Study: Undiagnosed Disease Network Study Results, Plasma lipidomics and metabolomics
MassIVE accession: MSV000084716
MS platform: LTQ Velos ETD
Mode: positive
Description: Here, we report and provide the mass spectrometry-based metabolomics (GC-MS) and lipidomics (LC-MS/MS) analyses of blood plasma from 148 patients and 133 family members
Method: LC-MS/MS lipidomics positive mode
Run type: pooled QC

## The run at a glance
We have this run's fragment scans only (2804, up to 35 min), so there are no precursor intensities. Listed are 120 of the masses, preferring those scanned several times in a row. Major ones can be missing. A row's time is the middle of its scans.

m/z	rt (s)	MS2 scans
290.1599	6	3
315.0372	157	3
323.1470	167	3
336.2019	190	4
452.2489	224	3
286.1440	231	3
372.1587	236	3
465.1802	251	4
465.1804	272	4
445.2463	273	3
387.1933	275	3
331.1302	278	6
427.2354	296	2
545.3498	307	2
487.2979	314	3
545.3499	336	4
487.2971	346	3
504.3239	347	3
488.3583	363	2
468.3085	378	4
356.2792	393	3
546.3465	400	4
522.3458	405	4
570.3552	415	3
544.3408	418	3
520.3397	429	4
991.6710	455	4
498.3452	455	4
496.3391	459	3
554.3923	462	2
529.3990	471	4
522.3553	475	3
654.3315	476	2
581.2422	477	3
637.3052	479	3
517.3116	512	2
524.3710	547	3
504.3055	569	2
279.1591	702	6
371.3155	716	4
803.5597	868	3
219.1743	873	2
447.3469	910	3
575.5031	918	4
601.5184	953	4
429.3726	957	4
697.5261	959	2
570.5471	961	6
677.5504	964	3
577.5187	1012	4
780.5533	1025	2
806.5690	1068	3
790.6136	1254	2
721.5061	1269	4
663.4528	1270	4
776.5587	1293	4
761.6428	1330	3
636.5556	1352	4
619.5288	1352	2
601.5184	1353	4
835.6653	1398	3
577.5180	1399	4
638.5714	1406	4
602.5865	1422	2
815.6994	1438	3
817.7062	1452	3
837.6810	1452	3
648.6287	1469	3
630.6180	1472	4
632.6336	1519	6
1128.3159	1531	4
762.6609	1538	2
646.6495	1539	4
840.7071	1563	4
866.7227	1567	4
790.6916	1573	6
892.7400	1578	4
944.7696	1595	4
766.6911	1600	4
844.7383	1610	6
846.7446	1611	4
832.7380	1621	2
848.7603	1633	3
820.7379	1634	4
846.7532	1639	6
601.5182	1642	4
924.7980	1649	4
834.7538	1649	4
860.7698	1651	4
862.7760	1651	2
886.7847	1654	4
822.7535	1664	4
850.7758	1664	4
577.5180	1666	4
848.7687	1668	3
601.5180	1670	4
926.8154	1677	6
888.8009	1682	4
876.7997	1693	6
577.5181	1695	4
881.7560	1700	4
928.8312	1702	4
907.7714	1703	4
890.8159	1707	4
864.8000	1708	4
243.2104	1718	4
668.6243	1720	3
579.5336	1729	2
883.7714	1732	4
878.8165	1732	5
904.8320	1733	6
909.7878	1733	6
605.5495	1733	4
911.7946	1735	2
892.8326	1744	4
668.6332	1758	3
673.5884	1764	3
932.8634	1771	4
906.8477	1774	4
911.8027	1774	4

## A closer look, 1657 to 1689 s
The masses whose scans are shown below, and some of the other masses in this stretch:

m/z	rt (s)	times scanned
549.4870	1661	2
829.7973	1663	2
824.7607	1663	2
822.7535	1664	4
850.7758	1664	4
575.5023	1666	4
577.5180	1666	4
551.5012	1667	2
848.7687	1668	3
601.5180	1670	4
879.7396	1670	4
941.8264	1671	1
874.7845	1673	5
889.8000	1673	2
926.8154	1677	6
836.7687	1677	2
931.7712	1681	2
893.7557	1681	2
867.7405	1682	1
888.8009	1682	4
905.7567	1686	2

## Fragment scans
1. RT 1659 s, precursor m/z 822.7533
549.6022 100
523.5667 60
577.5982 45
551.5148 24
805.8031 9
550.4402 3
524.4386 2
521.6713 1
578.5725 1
Ion formula C51H100NO6+; adduct and structure open. This scan alone may not settle the call.

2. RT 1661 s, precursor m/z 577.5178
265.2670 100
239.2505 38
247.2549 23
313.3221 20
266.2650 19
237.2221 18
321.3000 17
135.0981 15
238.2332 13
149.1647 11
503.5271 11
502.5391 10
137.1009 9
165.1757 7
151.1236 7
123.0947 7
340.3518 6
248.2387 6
Ion formula C37H69O4+; adduct and structure open. This scan alone may not settle the call.

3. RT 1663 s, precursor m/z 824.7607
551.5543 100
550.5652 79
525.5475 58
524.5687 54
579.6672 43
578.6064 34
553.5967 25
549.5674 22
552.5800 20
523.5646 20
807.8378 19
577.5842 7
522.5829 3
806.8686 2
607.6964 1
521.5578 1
Ion formula probably C51H100NO6+. What was isolated is the M+2 isotope of that ion.

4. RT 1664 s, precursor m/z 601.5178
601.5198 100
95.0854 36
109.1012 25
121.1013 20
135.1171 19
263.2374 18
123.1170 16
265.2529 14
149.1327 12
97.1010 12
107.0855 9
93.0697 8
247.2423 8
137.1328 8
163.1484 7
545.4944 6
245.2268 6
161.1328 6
Ion C39H69O4+, likely [M+H-H2O]+ of C39H70O5; structure open.
Peak formulas, by exact mass: 601.5198 C39H69O4+ precursor; 545.4944 C36H65O3+ loss of C3H4O; 265.2529 C18H33O+; 263.2374 C18H31O+; 247.2423 C18H31+; 245.2268 C18H29+; 163.1484 C12H19+; 161.1328 C12H17+; 149.1327 C11H17+; 137.1328 C10H17+; 135.1171 C10H15+; 123.1170 C9H15+; 121.1013 C9H13+; 109.1012 C8H13+; 107.0855 C8H11+; 97.1010 C7H13+; 95.0854 C7H11+; 93.0697 C7H9+

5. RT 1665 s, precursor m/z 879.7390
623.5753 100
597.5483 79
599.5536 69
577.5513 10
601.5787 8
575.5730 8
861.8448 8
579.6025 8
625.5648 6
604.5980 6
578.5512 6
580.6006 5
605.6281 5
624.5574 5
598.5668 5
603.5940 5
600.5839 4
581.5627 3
Ion C55H100NaO6+, likely [M+Na]+ of C55H100O6; structure open. Likely class: Glycerolipids. This scan alone may not settle the call.
Peak formulas, by exact mass: 601.5787 C37H77O5+; 597.5483 C37H73O5+; 577.5513 C36H74NaO3+; 575.5730 C37H76NaO2+

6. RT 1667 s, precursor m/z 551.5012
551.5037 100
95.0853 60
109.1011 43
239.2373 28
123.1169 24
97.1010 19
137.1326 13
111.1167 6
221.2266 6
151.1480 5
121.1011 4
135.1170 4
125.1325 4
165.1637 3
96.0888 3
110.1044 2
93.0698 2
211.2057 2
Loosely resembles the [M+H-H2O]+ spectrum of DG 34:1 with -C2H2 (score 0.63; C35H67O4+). Tentative formulas, best first: C35H67O4+ 0.48. By mass alone: 165.1637 C12H21+, 151.1480 C11H19+, 137.1326 C10H17+, 135.1170 C10H15+, 125.1325 C9H17+, 123.1169 C9H15+, 121.1011 C9H13+, 111.1167 C8H15+, 109.1011 C8H13+, 97.1010 C7H13+, 95.0853 C7H11+.

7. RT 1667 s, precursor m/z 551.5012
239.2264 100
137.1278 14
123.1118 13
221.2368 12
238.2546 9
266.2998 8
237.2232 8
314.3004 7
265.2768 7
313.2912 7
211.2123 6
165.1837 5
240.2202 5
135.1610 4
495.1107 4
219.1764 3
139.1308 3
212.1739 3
Ion formula probably C35H67O4+. This scan alone may not settle the call.

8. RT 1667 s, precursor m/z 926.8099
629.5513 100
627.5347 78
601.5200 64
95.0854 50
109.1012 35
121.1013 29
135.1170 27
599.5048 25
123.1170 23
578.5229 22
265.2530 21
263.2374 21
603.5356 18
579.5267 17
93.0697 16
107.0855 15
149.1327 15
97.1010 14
Ion formula probably C59H106NO6+.

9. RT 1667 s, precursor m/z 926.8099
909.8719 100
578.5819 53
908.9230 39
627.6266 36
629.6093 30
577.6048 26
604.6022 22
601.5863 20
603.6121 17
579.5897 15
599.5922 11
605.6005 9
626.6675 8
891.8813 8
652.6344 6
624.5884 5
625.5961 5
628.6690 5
Ion formula C59H106NO6+; adduct and structure open. What was isolated is the M+2 isotope of that ion.

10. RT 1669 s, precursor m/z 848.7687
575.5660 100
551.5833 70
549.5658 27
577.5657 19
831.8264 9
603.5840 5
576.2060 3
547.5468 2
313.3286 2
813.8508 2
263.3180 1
Ion formula C53H102NO6+; adduct and structure open. This scan alone may not settle the call.

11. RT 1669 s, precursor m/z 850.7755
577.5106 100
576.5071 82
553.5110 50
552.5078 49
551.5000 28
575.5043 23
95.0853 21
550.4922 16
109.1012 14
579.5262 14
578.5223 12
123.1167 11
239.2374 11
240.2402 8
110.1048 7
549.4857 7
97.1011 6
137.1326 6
Ion formula C53H102NO6+; adduct and structure open. What was isolated is the M+2 isotope of that ion.

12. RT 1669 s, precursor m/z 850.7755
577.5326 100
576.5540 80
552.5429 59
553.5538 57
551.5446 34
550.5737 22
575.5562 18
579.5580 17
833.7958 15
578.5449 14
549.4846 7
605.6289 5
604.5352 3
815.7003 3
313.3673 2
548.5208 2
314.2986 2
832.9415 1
Ion formula probably C53H102NO6+. What was isolated is the M+2 isotope of that ion.

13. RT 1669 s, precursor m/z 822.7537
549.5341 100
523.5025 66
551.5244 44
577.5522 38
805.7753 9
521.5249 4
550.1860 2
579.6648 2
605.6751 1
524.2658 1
Ion formula probably C51H100NO6+. This scan alone may not settle the call.

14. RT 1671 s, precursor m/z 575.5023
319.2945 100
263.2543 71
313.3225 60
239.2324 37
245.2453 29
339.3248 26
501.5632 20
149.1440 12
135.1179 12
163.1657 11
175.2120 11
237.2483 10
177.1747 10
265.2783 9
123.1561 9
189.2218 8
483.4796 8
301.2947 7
Ion formula probably C37H67O4+. Much of the strong signal is not assigned to this ion.

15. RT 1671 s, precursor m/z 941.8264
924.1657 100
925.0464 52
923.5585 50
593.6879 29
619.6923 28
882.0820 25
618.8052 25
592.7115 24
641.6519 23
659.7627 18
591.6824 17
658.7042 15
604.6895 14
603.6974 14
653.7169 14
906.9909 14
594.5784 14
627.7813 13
Ion formula probably C59H109N2O6+. Another ion of the same compound would help confirm this.

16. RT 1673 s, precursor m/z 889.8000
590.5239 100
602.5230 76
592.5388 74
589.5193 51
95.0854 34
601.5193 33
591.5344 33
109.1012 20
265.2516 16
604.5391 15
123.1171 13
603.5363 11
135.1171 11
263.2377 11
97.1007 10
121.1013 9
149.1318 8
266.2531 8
Ion formula probably C56H106NO6+. What was isolated is the M+1 isotope of that ion.

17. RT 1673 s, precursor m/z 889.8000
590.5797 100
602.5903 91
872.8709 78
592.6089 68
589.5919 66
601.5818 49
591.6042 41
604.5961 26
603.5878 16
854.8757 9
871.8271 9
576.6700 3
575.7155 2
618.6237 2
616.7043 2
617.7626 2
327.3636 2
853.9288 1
Ion formula probably C56H106NO6+. What was isolated is the M+1 isotope of that ion.

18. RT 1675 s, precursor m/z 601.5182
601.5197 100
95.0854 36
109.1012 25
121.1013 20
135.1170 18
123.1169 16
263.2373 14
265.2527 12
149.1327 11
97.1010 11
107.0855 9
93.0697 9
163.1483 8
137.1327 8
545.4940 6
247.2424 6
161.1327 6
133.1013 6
Ion formula probably C39H69O4+.
Peak formulas, by exact mass: 601.5197 C39H69O4+ precursor; 545.4940 C36H65O3+ loss of C3H4O; 265.2527 C18H33O+; 263.2373 C18H31O+; 247.2424 C18H31+; 163.1483 C12H19+; 161.1327 C12H17+; 149.1327 C11H17+; 137.1327 C10H17+; 135.1170 C10H15+; 133.1013 C10H13+; 123.1169 C9H15+; 121.1013 C9H13+; 109.1012 C8H13+; 107.0855 C8H11+; 97.1010 C7H13+; 95.0854 C7H11+; 93.0697 C7H9+

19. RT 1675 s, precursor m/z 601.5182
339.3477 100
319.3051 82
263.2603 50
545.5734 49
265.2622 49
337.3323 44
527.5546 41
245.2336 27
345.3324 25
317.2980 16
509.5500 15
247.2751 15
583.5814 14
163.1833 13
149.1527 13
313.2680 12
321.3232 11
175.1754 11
Ion formula probably C39H69O4+. This scan alone may not settle the call. Much of the strong signal is not assigned to this ion.

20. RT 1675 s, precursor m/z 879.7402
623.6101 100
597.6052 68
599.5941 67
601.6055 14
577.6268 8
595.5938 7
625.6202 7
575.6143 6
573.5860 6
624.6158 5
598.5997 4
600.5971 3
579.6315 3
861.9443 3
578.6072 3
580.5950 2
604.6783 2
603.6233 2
Ion formula C55H100NaO6+; adduct and structure open. This scan alone may not settle the call.

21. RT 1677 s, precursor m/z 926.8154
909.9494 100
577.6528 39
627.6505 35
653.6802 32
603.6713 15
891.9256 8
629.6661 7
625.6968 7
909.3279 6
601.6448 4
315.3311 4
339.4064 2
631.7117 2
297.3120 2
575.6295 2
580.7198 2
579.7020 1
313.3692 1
Ion formula C59H108NO6+; adduct and structure open. This scan alone may not settle the call.

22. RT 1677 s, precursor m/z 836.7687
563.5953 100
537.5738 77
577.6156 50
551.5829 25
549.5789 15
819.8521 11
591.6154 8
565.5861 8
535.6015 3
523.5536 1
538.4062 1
Ion formula C52H102NO6+; adduct and structure open. This scan alone may not settle the call.

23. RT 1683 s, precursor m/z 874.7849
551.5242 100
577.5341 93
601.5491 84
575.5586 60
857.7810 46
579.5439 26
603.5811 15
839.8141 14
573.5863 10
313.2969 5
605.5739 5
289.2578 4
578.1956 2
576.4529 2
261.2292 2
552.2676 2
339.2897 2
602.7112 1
This mass peaks at the same time as that of scan 5, and together they fit one molecule, C55H100O6, as [M+Na]+ there and [M+NH4]+ here. The ion is then C55H104NO6+.

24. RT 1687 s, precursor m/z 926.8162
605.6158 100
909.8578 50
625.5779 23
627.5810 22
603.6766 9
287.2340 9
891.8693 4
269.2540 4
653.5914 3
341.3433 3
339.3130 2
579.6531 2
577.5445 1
Ion formula probably C59H108NO6+. This scan alone may not settle the call.

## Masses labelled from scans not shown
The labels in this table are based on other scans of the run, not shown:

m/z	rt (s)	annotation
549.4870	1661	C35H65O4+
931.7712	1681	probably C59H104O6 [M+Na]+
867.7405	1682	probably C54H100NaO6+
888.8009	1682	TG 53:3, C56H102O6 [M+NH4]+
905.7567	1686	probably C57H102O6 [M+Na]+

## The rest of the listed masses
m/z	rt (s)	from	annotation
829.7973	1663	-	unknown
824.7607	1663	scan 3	perhaps an isotope peak of C51H100NO6+
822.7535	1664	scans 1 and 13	probably C51H100NO6+
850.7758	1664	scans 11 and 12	perhaps an isotope peak of C53H102NO6+
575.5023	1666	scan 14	tentatively C37H67O4+ (the spectrum may be mixed)
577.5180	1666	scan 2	probably C37H69O4+
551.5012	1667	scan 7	tentatively C35H67O4+
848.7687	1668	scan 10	probably C53H102NO6+
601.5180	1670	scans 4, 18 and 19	probably C39H70O5 [M+H-H2O]+
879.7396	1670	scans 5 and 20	probably C55H100O6 [M+Na]+
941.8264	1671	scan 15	tentatively C59H109N2O6+
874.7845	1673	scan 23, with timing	probably [M+NH4]+ of the molecule that gives 879.7396 (C55H100O6)
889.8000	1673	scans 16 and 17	perhaps an isotope peak of C56H106NO6+
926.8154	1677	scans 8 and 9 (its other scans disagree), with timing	probably [M+NH4]+ of the molecule that gives 931.7712 (C59H104O6)
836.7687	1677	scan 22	probably C52H102NO6+
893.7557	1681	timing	probably [M+Na]+ of the molecule that gives 888.8009 (TG 53:3)

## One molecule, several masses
- At 1670 s, 2 masses probably come from one molecule, C55H100O6: 879.7396 [M+Na]+ and 874.7845 [M+NH4]+.
- At 1681 s, 2 masses probably come from one molecule, C59H104O6: 931.7712 [M+Na]+ and 926.8154 [M+NH4]+.
- At 1682 s, 2 masses probably come from one molecule, TG 53:3 (C56H102O6): 888.8009 [M+NH4]+ and 893.7557 [M+Na]+.